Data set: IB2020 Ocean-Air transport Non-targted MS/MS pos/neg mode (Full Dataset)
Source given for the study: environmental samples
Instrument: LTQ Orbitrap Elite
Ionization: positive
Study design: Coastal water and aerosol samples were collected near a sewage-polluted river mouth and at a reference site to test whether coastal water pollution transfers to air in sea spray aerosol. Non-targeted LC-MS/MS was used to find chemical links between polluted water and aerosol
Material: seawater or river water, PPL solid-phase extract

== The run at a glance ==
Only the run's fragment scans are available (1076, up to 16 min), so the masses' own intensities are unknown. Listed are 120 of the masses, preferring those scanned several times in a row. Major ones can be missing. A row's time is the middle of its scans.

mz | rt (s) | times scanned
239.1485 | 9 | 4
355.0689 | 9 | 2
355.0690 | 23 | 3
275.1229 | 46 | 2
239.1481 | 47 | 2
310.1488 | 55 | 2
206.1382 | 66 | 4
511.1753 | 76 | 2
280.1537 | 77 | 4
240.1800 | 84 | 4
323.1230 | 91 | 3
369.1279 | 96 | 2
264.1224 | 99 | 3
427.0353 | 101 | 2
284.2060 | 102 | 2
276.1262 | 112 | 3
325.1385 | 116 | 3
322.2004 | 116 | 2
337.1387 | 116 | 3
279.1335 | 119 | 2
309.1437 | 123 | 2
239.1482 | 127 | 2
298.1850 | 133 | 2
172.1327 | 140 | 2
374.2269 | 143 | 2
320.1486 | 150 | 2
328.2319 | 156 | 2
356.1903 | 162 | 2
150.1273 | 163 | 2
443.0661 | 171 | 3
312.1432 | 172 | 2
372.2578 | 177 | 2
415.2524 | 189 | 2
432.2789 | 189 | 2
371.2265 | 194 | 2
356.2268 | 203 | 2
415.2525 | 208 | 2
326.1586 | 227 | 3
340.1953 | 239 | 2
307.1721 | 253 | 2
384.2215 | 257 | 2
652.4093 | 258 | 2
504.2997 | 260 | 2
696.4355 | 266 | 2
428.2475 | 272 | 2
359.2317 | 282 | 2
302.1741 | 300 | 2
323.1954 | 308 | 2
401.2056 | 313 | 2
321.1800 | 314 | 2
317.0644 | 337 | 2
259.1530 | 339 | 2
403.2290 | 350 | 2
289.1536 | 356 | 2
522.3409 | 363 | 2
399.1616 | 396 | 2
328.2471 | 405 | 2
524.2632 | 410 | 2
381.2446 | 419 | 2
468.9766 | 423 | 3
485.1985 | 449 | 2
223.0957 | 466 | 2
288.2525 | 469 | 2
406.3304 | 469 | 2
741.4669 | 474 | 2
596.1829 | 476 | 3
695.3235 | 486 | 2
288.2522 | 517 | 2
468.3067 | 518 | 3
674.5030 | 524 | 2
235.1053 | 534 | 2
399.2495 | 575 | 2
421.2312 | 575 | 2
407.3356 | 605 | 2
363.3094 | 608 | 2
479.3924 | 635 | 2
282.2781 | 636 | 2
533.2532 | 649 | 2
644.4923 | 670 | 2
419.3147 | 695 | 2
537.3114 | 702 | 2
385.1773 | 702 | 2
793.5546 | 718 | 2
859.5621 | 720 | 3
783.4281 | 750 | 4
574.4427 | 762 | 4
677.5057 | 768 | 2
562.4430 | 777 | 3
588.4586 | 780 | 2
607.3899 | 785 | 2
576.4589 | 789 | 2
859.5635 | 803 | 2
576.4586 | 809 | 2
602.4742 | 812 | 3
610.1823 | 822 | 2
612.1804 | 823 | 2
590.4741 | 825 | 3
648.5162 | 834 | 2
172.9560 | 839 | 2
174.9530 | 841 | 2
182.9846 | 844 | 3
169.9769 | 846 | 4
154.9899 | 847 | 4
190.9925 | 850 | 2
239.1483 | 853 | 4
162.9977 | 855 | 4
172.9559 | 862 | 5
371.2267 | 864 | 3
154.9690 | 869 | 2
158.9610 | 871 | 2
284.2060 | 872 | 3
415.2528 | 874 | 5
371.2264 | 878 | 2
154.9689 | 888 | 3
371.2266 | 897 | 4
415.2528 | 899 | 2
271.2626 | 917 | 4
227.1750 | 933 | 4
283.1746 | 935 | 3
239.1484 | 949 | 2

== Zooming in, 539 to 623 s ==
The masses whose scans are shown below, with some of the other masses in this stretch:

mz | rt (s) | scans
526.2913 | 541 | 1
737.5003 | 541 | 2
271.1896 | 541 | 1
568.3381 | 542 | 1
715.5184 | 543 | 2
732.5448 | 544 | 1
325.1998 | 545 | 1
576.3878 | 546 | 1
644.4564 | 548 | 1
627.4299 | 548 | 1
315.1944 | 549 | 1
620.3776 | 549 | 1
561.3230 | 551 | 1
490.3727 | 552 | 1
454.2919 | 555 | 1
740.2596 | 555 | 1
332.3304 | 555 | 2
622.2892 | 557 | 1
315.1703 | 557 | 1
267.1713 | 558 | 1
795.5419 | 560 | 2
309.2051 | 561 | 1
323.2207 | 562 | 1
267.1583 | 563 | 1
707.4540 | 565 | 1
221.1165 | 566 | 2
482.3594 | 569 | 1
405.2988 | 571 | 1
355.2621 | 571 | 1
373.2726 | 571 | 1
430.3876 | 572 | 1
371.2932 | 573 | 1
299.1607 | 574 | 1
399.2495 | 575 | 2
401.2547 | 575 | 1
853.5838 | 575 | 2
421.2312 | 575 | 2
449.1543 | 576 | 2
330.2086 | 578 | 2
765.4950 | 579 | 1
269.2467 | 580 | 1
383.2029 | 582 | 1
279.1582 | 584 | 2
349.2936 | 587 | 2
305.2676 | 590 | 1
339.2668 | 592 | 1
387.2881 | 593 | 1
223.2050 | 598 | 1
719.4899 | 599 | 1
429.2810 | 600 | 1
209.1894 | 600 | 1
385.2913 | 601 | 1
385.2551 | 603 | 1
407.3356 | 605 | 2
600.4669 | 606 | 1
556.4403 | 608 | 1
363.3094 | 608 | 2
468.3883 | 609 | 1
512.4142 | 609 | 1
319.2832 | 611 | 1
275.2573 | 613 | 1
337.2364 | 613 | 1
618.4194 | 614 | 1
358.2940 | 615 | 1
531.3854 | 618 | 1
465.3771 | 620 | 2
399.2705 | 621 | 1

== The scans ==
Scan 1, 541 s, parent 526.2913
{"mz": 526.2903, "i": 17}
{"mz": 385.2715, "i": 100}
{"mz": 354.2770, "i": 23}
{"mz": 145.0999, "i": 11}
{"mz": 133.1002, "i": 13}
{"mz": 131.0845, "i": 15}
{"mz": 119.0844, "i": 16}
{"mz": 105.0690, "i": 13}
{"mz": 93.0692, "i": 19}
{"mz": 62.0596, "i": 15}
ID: Ion formula C27H45NO7P+; adduct and structure open. Class: Glycerophospholipids.
Peaks:
  m/z 62.0596 C2H8NO+
  m/z 93.0692 C7H9+
  m/z 105.0690 C8H9+
  m/z 119.0844 C9H11+
  m/z 131.0845 C10H11+
  m/z 133.1002 C10H13+
  m/z 145.0999 C11H13+
  m/z 354.2770 C24H36NO+
  m/z 385.2715 C25H37O3+
  m/z 526.2903 precursor

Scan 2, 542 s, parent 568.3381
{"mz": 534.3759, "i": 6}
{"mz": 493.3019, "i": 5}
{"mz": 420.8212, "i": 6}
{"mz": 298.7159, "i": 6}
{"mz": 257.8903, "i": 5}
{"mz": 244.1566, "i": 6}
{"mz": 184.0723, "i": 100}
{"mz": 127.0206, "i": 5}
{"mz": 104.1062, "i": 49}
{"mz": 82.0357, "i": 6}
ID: lysophosphatidylcholine; LPC 22:6; C30H50NO7P; [M+H]+. The chain is known only by its carbons and double bonds.
Peaks:
  m/z 104.1062 C5H14NO+
  m/z 184.0723 C5H15NO4P+

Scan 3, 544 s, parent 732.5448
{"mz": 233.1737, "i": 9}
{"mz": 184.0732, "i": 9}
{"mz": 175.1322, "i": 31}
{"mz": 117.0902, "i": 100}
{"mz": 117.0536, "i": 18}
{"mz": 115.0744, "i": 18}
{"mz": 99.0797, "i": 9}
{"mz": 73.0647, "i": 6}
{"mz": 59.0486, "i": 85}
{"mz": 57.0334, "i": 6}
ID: Best structure, with high confidence: PPG (12), CC(O)COC(C)COC(C)COC(C)COC(C)COC(C)COC(C)COC(C)COC(C)COC(C)COC(C)COC(C)CO (C36H74O13, [M+NH4]+). Class: Organooxygen compounds.
Peaks:
  m/z 57.0334 C3H5O+
  m/z 59.0486 C3H7O+
  m/z 73.0647 C4H9O+
  m/z 99.0797 C6H11O+
  m/z 115.0744 C6H11O2+
  m/z 117.0536 C5H9O3+
  m/z 117.0902 C6H13O2+
  m/z 175.1322 C9H19O3+
  m/z 233.1737 C12H25O4+
Chance of each structure for C36H74O13 [M+NH4]+:
  PPG (12), CC(O)COC(C)COC(C)COC(C)COC(C)COC(C)COC(C)COC(C)COC(C)COC(C)COC(C)COC(C)CO 0.92
  none of these 0.08

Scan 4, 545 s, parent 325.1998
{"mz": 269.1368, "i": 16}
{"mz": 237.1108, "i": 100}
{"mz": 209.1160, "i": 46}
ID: Ion formula probably C18H29O5+.
Peaks:
  m/z 209.1160 C12H17O3+
  m/z 237.1108 C13H17O4+
  m/z 269.1368 C14H21O5+

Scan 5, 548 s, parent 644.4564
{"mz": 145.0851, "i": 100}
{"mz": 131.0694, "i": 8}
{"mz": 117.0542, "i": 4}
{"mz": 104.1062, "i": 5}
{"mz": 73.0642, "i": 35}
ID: Ion C31H66NO12+, likely [M+NH4]+ of C31H62O12; structure open.
Peaks:
  m/z 73.0642 C4H9O+
  m/z 117.0542 C5H9O3+
  m/z 131.0694 C6H11O3+
  m/z 145.0851 C7H13O3+
Chance of each structure for C31H62O12 [M+NH4]+:
  CCCCCCCCOCCOCCOCCOCCOCCOCCOCCOCCOCCOCCC(=O)OCC 0.48
  none of these 0.52

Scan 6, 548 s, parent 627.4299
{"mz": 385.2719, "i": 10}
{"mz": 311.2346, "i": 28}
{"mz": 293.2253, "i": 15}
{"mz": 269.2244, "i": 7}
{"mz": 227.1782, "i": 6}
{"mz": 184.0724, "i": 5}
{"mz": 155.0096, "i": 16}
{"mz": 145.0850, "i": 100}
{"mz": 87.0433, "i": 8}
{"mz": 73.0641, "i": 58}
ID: Ion formula C31H63O12+; adduct and structure open. Another ion of the same compound would help confirm this.
Peaks:
  m/z 73.0641 C4H9O+
  m/z 87.0433 C4H7O2+
  m/z 145.0850 C7H13O3+
  m/z 227.1782 C17H23+
  m/z 269.2244 C20H29+
  m/z 293.2253 C22H29+
  m/z 311.2346 C22H31O+

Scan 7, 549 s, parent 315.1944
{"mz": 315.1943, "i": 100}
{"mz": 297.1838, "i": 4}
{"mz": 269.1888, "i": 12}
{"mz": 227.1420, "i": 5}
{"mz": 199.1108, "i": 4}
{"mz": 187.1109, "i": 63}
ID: Level 2: 1,4a-dimethyl-9-oxo-7-propan-2-yl-3,4,10,10a-tetrahydro-2H-phenanthrene-1-carboxylic acid | C20H26O3 | [M+H]+ | CC(C)c1ccc2c(c1)C(=O)CC1C(C)(C(=O)O)CCCC21C. Compound class: Lipids and lipid-like molecules / Prenol lipids.
Peaks:
  m/z 187.1109 C13H15O+
  m/z 199.1108 C14H15O+
  m/z 227.1420 C16H19O+
  m/z 269.1888 C19H25O+
  m/z 315.1943 precursor

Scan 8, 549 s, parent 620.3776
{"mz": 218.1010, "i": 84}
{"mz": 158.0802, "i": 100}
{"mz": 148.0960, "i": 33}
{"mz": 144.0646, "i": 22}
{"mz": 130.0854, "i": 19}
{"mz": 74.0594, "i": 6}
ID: Ranked ion formulas (unconfirmed): C34H54NO9+ 0.82. If C34H54NO9+: fragments: 218.1010 C9H16NO5+, 158.0802 C7H12NO3+. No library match.

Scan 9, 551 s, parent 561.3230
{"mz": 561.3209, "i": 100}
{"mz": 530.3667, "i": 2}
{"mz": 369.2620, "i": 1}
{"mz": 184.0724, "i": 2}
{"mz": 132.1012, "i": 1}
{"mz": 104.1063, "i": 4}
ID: Small ions: 132.1012 C6H14NO2+, 104.1063 C5H14NO+. No confident formula. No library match.

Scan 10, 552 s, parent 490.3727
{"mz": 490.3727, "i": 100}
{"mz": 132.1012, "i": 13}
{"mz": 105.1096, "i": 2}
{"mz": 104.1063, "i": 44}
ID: [M+H]+ of C26H51NO7; probably LDGCC 16:0, CCCCCCCCCCCCCCCC(=O)OCC(O)COC(OCC[N+](C)(C)C)C(=O)[O-] or a near isomer.
Peaks:
  m/z 104.1063 C5H14NO+
  m/z 132.1012 C6H14NO2+
  m/z 490.3727 precursor

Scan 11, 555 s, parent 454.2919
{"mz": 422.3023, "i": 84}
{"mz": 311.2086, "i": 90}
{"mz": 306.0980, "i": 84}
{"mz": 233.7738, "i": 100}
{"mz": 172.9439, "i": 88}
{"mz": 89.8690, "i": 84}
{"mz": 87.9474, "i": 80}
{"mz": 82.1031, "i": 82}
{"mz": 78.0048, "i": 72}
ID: Ion formula probably C21H45NO7P+.

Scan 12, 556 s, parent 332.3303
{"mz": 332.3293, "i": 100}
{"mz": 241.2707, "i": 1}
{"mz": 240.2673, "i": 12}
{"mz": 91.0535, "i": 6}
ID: Benzyl-dimethyl-tetradecylammonium, CCCCCCCCCCCCCC[N+](C)(C)Cc1ccccc1 or a close isomer (C23H42N, [M]+). Class: Benzene and substituted derivatives.
Peaks:
  m/z 91.0535 C7H7+
  m/z 240.2673 C16H34N+
  m/z 332.3293 precursor

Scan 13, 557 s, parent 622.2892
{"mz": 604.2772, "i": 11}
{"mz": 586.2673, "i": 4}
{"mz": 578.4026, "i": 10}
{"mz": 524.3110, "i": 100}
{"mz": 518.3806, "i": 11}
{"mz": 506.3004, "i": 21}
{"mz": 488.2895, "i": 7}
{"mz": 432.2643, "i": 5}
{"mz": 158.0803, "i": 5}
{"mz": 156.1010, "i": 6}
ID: Mass differences fit H2O to 604.2772, H3PO4 to 524.3110. Small ions: 158.0803 C7H12NO3+, 156.1010 C8H14NO2+. No confident formula. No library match.

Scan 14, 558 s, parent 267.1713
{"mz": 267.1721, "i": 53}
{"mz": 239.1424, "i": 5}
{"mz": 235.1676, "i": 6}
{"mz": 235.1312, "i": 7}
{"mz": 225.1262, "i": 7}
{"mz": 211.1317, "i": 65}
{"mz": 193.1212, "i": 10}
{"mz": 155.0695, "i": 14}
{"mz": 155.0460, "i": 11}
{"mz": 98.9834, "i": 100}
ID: Likely Tributyl phosphate, CCCCOP(=O)(OCCCC)OCCCC (C12H27O4P, [M+H]+). Class: Organic phosphoric acids and derivatives.
Peaks:
  m/z 98.9834 H4O4P+
  m/z 155.0460 C4H12O4P+
  m/z 267.1721 precursor
Chance of each structure for C12H27O4P [M+H]+:
  Tributyl phosphate, CCCCOP(=O)(OCCCC)OCCCC 0.72
  Triisobutyl phosphate, CC(C)COP(=O)(OCC(C)C)OCC(C)C 0.06
  tritert-butyl phosphate, CC(C)(C)OP(=O)(OC(C)(C)C)OC(C)(C)C 0.03
  none of these 0.19

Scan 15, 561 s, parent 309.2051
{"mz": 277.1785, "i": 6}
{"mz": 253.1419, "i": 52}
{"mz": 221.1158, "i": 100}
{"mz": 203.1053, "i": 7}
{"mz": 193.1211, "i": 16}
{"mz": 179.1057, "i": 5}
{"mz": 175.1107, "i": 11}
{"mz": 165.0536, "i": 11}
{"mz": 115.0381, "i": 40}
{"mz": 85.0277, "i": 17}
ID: Ion formula C18H29O4+; adduct and structure open.
Peaks:
  m/z 85.0277 C4H5O2+
  m/z 115.0381 C5H7O3+
  m/z 165.0536 C9H9O3+
  m/z 175.1107 C12H15O+
  m/z 179.1057 C11H15O2+
  m/z 193.1211 C12H17O2+
  m/z 221.1158 C13H17O3+
  m/z 253.1419 C14H21O4+
  m/z 277.1785 C17H25O3+

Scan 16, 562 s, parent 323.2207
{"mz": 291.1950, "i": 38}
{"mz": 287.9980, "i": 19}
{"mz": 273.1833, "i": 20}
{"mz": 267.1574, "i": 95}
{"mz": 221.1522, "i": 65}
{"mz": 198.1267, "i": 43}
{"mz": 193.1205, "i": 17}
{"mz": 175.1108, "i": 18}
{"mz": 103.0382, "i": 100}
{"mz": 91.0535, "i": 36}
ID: Mass differences fit C4H8 to 267.1574. Ranked ion formulas (unconfirmed): C19H31O4+ 0.91. If right, neutral C19H30O4, [M+H]+. If C19H31O4+: assigned ions: 273.1833 C18H25O2+, 267.1574 C15H23O4+, 221.1522 C14H21O2+, 193.1205 C12H17O2+, 175.1108 C12H15O+, 103.0382 C4H7O3+, 91.0535 C7H7+. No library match.

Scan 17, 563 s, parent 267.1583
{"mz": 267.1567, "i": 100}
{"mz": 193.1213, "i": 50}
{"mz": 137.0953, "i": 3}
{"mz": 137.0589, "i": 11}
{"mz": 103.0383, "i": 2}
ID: Ion formula C15H23O4+; adduct and structure open.
Peaks:
  m/z 103.0383 C4H7O3+
  m/z 137.0589 C8H9O2+
  m/z 137.0953 C9H13O+
  m/z 193.1213 C12H17O2+
  m/z 267.1567 precursor

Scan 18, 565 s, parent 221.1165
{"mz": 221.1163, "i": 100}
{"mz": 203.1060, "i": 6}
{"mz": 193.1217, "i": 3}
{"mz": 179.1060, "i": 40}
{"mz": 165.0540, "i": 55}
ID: Ion formula C13H17O3+; adduct and structure open.
Peaks:
  m/z 165.0540 C9H9O3+
  m/z 179.1060 C11H15O2+
  m/z 193.1217 C12H17O2+
  m/z 203.1060 C13H15O2+
  m/z 221.1163 precursor

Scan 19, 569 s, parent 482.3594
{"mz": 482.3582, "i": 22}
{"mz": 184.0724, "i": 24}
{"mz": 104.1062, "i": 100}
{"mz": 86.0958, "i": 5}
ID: Probably LPC O-16:0, C24H52NO6P, as [M+H]+.
Peaks:
  m/z 86.0958 C5H12N+
  m/z 104.1062 C5H14NO+
  m/z 184.0724 C5H15NO4P+
  m/z 482.3582 precursor

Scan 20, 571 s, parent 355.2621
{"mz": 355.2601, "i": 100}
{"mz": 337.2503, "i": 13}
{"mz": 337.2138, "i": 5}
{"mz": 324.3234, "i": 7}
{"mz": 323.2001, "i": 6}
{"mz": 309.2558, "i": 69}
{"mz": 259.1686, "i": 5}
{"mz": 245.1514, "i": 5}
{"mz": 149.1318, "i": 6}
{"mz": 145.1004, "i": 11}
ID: Ion formula C24H35O2+; adduct and structure open.
Peaks:
  m/z 145.1004 C11H13+
  m/z 149.1318 C11H17+
  m/z 245.1514 C16H21O2+
  m/z 309.2558 C23H33+
  m/z 337.2503 C24H33O+
  m/z 355.2601 precursor

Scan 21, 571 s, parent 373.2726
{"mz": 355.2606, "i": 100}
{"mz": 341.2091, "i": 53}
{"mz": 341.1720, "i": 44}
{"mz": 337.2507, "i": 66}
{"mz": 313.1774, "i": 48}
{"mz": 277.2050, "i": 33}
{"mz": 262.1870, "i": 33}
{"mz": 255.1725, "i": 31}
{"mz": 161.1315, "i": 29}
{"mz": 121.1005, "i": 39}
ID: Ion formula C24H37O3+; adduct and structure open.
Peaks:
  m/z 121.1005 C9H13+
  m/z 161.1315 C12H17+
  m/z 255.1725 C18H23O+
  m/z 337.2507 C24H33O+
  m/z 355.2606 C24H35O2+

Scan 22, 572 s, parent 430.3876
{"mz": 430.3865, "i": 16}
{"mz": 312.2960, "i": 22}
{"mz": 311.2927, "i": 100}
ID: Ion formula probably C25H52NO4+.
Peaks:
  m/z 311.2927 C20H39O2+
  m/z 430.3865 precursor
Chance of each structure:
  bis(2-hydroxyethyl)-methyl-(2-octadecanoyloxyethyl)azanium, CCCCCCCCCCCCCCCCCC(=O)OCC[N+](C)(CCO)CCO as [M]+ 0.23
  2-(2-prop-2-enoxyethoxy)ethyl octadecanoate, C=CCOCCOCCOC(=O)CCCCCCCCCCCCCCCCC as [M+NH4]+ 0.07
  none of these 0.70

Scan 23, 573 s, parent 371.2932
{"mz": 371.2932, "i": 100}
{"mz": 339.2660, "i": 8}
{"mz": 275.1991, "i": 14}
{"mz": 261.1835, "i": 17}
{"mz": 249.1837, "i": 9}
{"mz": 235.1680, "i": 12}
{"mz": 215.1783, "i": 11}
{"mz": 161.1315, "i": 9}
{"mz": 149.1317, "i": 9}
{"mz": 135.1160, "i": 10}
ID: [M+H-2H2O]+ of C25H42O4; probably Methyl Deoxycholate, COC(=O)CCC(C)C1CCC2C3CCC4CC(O)CCC4(C)C3CC(O)C12C or a near isomer. Class: Steroids and steroid derivatives.
Peaks:
  m/z 135.1160 C10H15+
  m/z 149.1317 C11H17+
  m/z 161.1315 C12H17+
  m/z 215.1783 C16H23+
  m/z 235.1680 C15H23O2+
  m/z 249.1837 C16H25O2+
  m/z 261.1835 C17H25O2+
  m/z 275.1991 C18H27O2+
  m/z 339.2660 C24H35O+
  m/z 371.2932 precursor
Chance of each structure for C25H42O4 [M+H-2H2O]+:
  Methyl Deoxycholate, COC(=O)CCC(C)C1CCC2C3CCC4CC(O)CCC4(C)C3CC(O)C12C 0.12
  COC(=O)CCC(C)C1CCC2C3C(O)CC4CC(O)CCC4(C)C3CCC12C 0.04
  none of these 0.84

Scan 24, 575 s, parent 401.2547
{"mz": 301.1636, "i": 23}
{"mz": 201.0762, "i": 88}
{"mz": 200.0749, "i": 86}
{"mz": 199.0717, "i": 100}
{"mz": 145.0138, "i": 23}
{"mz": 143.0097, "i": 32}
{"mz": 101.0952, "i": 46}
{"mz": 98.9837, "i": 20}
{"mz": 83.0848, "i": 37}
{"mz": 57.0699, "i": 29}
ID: Small ions: 101.0952 C6H13O+, 83.0848 C6H11+, 57.0699 C4H9+. No confident formula. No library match.

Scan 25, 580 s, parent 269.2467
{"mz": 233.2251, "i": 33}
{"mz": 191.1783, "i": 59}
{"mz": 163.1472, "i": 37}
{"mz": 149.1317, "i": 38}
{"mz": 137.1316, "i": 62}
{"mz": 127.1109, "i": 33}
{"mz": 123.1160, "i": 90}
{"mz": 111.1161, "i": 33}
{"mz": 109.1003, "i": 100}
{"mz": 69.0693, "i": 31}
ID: Ion C17H33O2+, likely [M+H]+ of C17H32O2; structure open.
Peaks:
  m/z 69.0693 C5H9+
  m/z 109.1003 C8H13+
  m/z 111.1161 C8H15+
  m/z 123.1160 C9H15+
  m/z 127.1109 C8H15O+
  m/z 137.1316 C10H17+
  m/z 191.1783 C14H23+
  m/z 233.2251 C17H29+
Chance of each structure for C17H32O2 [M+H]+:
  CC(O)CC1C(C)(O)CCC2C(C)(C)CCCC21C 0.12
  CC1CC(C)(C)C2CCC(C)(O)C(CCO)C2(C)C1 0.03
  none of these 0.85

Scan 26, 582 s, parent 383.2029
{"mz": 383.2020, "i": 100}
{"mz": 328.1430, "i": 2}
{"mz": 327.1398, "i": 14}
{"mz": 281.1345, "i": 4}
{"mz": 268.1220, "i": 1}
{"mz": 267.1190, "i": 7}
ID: Likely Tributyl citrate, CCCCOC(=O)CC(O)(CC(=O)OCCCC)C(=O)OCCCC (C18H32O7, [M+Na]+). Class: Carboxylic acids and derivatives.
Peaks:
  m/z 267.1190 C12H20NaO5+
  m/z 281.1345 C13H22NaO5+
  m/z 327.1398 C14H24NaO7+
  m/z 383.2020 precursor
Chance of each structure for C18H32O7 [M+Na]+:
  Tributyl citrate, CCCCOC(=O)CC(O)(CC(=O)OCCCC)C(=O)OCCCC 0.86
  tris(2-methylpropyl) 2-hydroxypropane-1,2,3-tricarboxylate, CC(C)COC(=O)CC(O)(CC(=O)OCC(C)C)C(=O)OCC(C)C 0.06
  none of these 0.08

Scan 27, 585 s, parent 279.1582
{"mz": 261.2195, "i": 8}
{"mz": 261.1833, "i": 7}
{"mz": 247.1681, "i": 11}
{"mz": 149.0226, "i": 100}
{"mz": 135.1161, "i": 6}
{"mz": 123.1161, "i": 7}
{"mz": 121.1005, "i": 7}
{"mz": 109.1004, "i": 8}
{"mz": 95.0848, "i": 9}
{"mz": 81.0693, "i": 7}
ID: Ion C16H23O4+, likely [M+H]+ of C16H22O4; structure open. Class: Benzene and substituted derivatives.
Peaks:
  m/z 81.0693 C6H9+
  m/z 95.0848 C7H11+
  m/z 109.1004 C8H13+
  m/z 121.1005 C9H13+
  m/z 123.1161 C9H15+
  m/z 135.1161 C10H15+
  m/z 149.0226 C8H5O3+
Chance of each structure for C16H22O4 [M+H]+:
  Dibutyl phthalate, CCCCOC(=O)c1ccccc1C(=O)OCCCC 0.22
  Diisobutyl phthalate, CC(C)COC(=O)c1ccccc1C(=O)OCC(C)C 0.07
  MEHP, CCCCC(CC)COC(=O)c1ccccc1C(=O)O 0.07
  Octyl hydrogen phthalate, CCCCCCCCOC(=O)c1ccccc1C(=O)O 0.05
  none of these 0.59

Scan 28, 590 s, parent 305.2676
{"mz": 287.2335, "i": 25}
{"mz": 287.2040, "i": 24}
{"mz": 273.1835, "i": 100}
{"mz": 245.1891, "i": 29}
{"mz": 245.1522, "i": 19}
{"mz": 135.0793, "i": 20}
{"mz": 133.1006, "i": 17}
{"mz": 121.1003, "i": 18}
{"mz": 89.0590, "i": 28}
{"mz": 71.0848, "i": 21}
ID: Ion formula probably C17H37O4+.

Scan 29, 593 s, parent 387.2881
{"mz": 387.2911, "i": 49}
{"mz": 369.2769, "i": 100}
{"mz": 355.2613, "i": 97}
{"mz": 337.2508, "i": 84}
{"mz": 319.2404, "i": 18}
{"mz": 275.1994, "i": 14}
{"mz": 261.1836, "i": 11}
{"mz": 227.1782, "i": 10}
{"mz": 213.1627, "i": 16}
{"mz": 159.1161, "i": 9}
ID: Ion formula C25H39O3+; adduct and structure open. Class: Steroids and steroid derivatives.
Peaks:
  m/z 159.1161 C12H15+
  m/z 213.1627 C16H21+
  m/z 227.1782 C17H23+
  m/z 261.1836 C17H25O2+
  m/z 275.1994 C18H27O2+
  m/z 319.2404 C24H31+
  m/z 337.2508 C24H33O+
  m/z 355.2613 C24H35O2+
  m/z 369.2769 C25H37O2+
  m/z 387.2911 precursor

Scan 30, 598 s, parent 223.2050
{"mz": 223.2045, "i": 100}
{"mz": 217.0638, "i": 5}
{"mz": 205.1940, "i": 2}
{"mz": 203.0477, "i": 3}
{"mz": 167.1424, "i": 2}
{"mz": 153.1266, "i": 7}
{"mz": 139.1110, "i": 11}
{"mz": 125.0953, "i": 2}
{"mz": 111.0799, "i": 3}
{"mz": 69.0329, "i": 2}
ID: Ion C15H27O+, likely [M+H]+ of C15H26O; structure open.
Peaks:
  m/z 69.0329 C4H5O+
  m/z 111.0799 C7H11O+
  m/z 125.0953 C8H13O+
  m/z 139.1110 C9H15O+
  m/z 153.1266 C10H17O+
  m/z 167.1424 C11H19O+
  m/z 205.1940 C15H25+
  m/z 223.2045 precursor

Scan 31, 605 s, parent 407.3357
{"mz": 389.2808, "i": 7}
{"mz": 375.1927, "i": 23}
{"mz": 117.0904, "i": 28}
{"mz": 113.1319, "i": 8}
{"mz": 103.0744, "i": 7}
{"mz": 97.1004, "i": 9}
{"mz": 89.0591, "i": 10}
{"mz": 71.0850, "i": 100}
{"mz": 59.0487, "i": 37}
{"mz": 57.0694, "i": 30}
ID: Ion C22H47O6+, likely [M+H]+ of C22H46O6; structure open. Class: Organooxygen compounds.
Peaks:
  m/z 57.0694 C4H9+
  m/z 59.0487 C3H7O+
  m/z 71.0850 C5H11+
  m/z 97.1004 C7H13+
  m/z 103.0744 C5H11O2+
  m/z 113.1319 C8H17+
  m/z 117.0904 C6H13O2+

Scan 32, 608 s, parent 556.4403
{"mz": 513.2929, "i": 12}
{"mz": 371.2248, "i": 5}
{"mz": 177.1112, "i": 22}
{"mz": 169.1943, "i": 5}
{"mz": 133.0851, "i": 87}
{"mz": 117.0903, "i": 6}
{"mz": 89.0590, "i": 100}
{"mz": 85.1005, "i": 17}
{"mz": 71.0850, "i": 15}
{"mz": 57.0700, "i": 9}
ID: Tentatively Octaethylene glycol monododecyl ether, CCCCCCCCCCCCOCCOCCOCCOCCOCCOCCOCCOCCO or a related isomer (C28H58O9, [M+NH4]+). Class: Organooxygen compounds.
Peaks:
  m/z 57.0700 C4H9+
  m/z 71.0850 C5H11+
  m/z 85.1005 C6H13+
  m/z 89.0590 C4H9O2+
  m/z 117.0903 C6H13O2+
  m/z 133.0851 C6H13O3+
  m/z 169.1943 C12H25+
  m/z 177.1112 C8H17O4+
  m/z 371.2248 C16H35O9+

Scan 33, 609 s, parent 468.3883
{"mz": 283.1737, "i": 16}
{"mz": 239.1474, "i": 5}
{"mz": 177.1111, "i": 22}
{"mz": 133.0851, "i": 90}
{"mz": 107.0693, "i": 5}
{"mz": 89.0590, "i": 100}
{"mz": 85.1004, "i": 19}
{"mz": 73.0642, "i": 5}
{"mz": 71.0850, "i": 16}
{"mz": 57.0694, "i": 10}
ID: Ion C24H54NO7+, likely [M+NH4]+ of C24H50O7; structure open. Class: Organooxygen compounds.
Peaks:
  m/z 57.0694 C4H9+
  m/z 71.0850 C5H11+
  m/z 73.0642 C4H9O+
  m/z 85.1004 C6H13+
  m/z 107.0693 C4H11O3+
  m/z 239.1474 C10H23O6+
  m/z 283.1737 C12H27O7+
Chance of each structure for C24H50O7 [M+NH4]+:
  Hexaethylene glycol monododecyl ether, CCCCCCCCCCCCOCCOCCOCCOCCOCCOCCO 0.38
  CCCCCCCCCCC(C)OCCOCCOCCOCCOCCOCCO (in silico) 0.05
  none of these 0.57

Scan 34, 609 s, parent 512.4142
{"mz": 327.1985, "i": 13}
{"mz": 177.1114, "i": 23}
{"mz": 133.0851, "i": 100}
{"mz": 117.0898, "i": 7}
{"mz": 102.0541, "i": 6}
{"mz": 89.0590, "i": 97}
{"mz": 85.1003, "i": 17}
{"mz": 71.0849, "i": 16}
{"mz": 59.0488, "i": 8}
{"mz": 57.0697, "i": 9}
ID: Tentatively Dodecylheptaglycol, CCCCCCCCCCCCOCCOCCOCCOCCOCCOCCOCCO or a related isomer (C26H54O8, [M+NH4]+). Class: Organooxygen compounds.
Peaks:
  m/z 57.0697 C4H9+
  m/z 59.0488 C3H7O+
  m/z 71.0849 C5H11+
  m/z 85.1003 C6H13+
  m/z 89.0590 C4H9O2+
  m/z 117.0898 C6H13O2+
  m/z 133.0851 C6H13O3+
  m/z 177.1114 C8H17O4+
  m/z 327.1985 C14H31O8+

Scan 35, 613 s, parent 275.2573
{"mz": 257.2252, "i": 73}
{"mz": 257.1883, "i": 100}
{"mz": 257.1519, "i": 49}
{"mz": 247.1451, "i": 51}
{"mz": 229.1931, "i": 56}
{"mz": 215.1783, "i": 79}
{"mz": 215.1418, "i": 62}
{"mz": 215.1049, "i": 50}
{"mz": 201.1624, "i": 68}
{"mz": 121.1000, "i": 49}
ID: Ion formula C16H35O3+; adduct and structure open. This scan alone may not settle the call.

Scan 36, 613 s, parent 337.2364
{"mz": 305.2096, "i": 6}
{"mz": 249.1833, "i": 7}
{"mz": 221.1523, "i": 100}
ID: Ion C20H33O4+, likely [M+H]+ of C20H32O4; structure open.
Peaks:
  m/z 221.1523 C14H21O2+
  m/z 249.1833 C16H25O2+
  m/z 305.2096 C19H29O3+

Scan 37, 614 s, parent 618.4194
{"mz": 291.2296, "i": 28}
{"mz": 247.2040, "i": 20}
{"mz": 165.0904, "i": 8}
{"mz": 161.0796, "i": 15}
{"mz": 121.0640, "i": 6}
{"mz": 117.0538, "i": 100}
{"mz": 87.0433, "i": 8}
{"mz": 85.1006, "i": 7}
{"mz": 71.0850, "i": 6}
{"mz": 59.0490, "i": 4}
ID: Tentatively CCCCCCCCCc1ccc(OCCOCCOCCOCCOCCOCCOCCOCC(=O)OC)cc1 or a related isomer (C32H56O10, [M+NH4]+). Class: Phenol ethers.
Peaks:
  m/z 59.0490 C3H7O+
  m/z 71.0850 C5H11+
  m/z 85.1006 C6H13+
  m/z 87.0433 C4H7O2+
  m/z 117.0538 C5H9O3+
  m/z 121.0640 C8H9O+
  m/z 161.0796 C7H13O4+
  m/z 165.0904 C10H13O2+
  m/z 247.2040 C17H27O+
  m/z 291.2296 C19H31O2+
Chance of each structure for C32H56O10 [M+NH4]+:
  CCCCCCCCCc1ccc(OCCOCCOCCOCCOCCOCCOCCOCC(=O)OC)cc1 0.35
  CCCCCCCCCc1ccc(OCCOCCOCCOCCOCCOCCOCCOCCC(=O)O)cc1 0.07
  none of these 0.58

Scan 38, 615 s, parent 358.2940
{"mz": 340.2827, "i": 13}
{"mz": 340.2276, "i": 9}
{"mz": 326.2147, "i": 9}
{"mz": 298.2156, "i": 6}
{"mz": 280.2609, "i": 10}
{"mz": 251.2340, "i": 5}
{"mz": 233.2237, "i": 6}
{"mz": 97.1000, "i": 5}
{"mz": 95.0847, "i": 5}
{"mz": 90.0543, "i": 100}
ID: Ion formula C20H40NO4+; adduct and structure open. Class: Carboxylic acids and derivatives.
Peaks:
  m/z 90.0543 C3H8NO2+
  m/z 95.0847 C7H11+
  m/z 97.1000 C7H13+
  m/z 280.2609 C18H34NO+
  m/z 340.2827 C20H38NO3+

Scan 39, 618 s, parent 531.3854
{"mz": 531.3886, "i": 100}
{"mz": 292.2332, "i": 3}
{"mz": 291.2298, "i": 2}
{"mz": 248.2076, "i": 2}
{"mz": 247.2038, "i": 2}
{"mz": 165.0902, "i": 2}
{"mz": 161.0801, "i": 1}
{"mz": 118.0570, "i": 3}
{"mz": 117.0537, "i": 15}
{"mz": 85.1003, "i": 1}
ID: Small ions: 165.0902 C10H13O2+, 161.0801 C7H13O4+, 117.0537 C5H9O3+, 85.1003 C6H13+. No confident formula. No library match.

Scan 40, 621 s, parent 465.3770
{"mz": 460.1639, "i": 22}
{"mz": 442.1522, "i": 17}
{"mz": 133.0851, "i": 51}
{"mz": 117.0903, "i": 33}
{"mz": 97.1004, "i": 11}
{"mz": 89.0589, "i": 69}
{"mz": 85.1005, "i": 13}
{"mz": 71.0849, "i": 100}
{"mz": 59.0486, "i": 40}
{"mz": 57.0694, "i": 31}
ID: Tentatively CCCCCCCCCCCCCOCCOCCOCCOCCOCCOCCO or a related isomer (C25H52O7, [M+H]+). Class: Organooxygen compounds.
Peaks:
  m/z 57.0694 C4H9+
  m/z 59.0486 C3H7O+
  m/z 71.0849 C5H11+
  m/z 85.1005 C6H13+
  m/z 97.1004 C7H13+
  m/z 117.0903 C6H13O2+
Chance of each structure for C25H52O7 [M+H]+:
  CCCCCCCCCCCCCOCCOCCOCCOCCOCCOCCO 0.20
  CCCCCCCCCCCCOCC(C)OCCOCCOCCOCCOCCO (in silico) 0.04
  none of these 0.76

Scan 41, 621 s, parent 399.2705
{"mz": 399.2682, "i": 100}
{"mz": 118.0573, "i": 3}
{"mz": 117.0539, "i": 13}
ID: Ion C20H40NaO6+, likely [M+Na]+ of C20H40O6; structure open. Another ion of the same compound would help confirm this.
Peaks:
  m/z 117.0539 C5H9O3+
  m/z 399.2682 precursor

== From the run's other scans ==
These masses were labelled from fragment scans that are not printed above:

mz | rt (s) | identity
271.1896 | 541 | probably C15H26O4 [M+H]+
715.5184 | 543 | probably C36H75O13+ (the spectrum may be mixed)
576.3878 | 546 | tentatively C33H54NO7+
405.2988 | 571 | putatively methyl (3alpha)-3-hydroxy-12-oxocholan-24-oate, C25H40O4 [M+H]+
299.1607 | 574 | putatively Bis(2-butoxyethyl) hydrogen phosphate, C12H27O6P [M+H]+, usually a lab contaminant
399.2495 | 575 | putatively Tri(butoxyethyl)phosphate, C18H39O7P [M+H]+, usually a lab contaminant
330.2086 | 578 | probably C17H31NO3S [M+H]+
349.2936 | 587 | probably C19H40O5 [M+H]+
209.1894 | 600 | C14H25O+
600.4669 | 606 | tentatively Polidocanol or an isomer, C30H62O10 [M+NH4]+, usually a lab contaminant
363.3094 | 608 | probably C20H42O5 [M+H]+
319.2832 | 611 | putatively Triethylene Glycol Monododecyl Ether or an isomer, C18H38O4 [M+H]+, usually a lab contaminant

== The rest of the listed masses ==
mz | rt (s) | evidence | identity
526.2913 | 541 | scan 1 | C27H45NO7P+
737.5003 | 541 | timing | probably [M+Na]+ of the molecule that gives 732.5448 (PPG (12)), usually a lab contaminant
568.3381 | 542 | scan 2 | LPC 22:6, C30H50NO7P [M+H]+
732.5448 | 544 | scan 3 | PPG (12), C36H74O13 [M+NH4]+, usually a lab contaminant
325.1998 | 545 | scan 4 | tentatively C18H29O5+
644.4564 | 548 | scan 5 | probably C31H62O12 [M+NH4]+
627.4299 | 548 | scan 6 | probably C31H63O12+
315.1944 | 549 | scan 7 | putatively 1,4a-dimethyl-9-oxo-7-propan-2-yl-3,4,10,10a-tetrahydro-2H-phenanthrene-1-carboxylic acid, C20H26O3 [M+H]+
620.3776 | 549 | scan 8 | unlabelled
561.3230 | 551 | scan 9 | unlabelled
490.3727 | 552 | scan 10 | likely LDGCC 16:0 or an isomer, C26H51NO7 [M+H]+
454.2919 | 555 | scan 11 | tentatively C21H45NO7P+
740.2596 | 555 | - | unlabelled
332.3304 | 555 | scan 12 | Benzyl-dimethyl-tetradecylammonium or an isomer, C23H42N [M]+, usually a lab contaminant
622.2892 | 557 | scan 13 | unlabelled
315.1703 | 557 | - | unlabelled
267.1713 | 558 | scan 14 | likely Tributyl phosphate, C12H27O4P [M+H]+, usually a lab contaminant
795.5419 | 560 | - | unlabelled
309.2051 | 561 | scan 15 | C18H29O4+
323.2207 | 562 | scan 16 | unlabelled
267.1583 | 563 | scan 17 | C15H23O4+
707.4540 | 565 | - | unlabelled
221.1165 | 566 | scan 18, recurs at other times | C13H17O3+ (perhaps background, or a peak's tail)
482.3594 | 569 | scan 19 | likely LPC O-16:0, C24H52NO6P [M+H]+
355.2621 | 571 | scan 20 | C24H35O2+
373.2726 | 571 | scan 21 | C24H37O3+
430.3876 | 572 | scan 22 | tentatively C25H52NO4+
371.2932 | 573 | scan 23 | likely Methyl Deoxycholate or an isomer, C25H42O4 [M+H-2H2O]+
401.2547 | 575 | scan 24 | unlabelled
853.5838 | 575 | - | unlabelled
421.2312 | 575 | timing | probably [M+Na]+ of the molecule that gives 399.2495 (putatively Tri(butoxyethyl)phosphate), usually a lab contaminant
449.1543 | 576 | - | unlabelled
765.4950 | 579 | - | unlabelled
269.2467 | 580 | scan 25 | probably C17H32O2 [M+H]+
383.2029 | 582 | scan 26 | likely Tributyl citrate, C18H32O7 [M+Na]+, usually a lab contaminant
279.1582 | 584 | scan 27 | probably C16H22O4 [M+H]+
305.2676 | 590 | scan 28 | tentatively C17H37O4+
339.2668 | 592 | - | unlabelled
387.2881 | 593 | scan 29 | C25H39O3+
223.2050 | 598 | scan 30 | probably C15H26O [M+H]+
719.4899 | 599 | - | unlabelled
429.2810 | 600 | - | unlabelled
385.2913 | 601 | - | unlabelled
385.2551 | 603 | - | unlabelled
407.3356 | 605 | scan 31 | probably C22H46O6 [M+H]+
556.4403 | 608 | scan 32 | tentatively Octaethylene glycol monododecyl ether or an isomer, C28H58O9 [M+NH4]+, usually a lab contaminant
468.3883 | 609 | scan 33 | probably C24H50O7 [M+NH4]+
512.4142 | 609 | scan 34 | tentatively Dodecylheptaglycol or an isomer, C26H54O8 [M+NH4]+, usually a lab contaminant
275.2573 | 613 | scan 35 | probably C16H35O3+
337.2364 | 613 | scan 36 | probably C20H32O4 [M+H]+
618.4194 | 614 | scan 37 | tentatively CCCCCCCCCc1ccc(OCCOCCOCCOCCOCCOCCOCCOCC(=O)OC)cc1 or an isomer, C32H56O10 [M+NH4]+, usually a lab contaminant
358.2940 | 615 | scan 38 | C20H40NO4+
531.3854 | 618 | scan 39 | unlabelled
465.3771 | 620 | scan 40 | tentatively CCCCCCCCCCCCCOCCOCCOCCOCCOCCOCCO or an isomer, C25H52O7 [M+H]+, usually a lab contaminant
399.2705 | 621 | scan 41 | probably C20H40O6 [M+Na]+

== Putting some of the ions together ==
- At 544 s, 2 masses probably come from one molecule, PPG (12) (C36H74O13), usually a lab contaminant: 732.5448 [M+NH4]+ and 737.5003 [M+Na]+.
- At 575 s, 2 masses probably come from one molecule, putatively Tri(butoxyethyl)phosphate (C18H39O7P), usually a lab contaminant: 399.2495 [M+H]+ and 421.2312 [M+Na]+.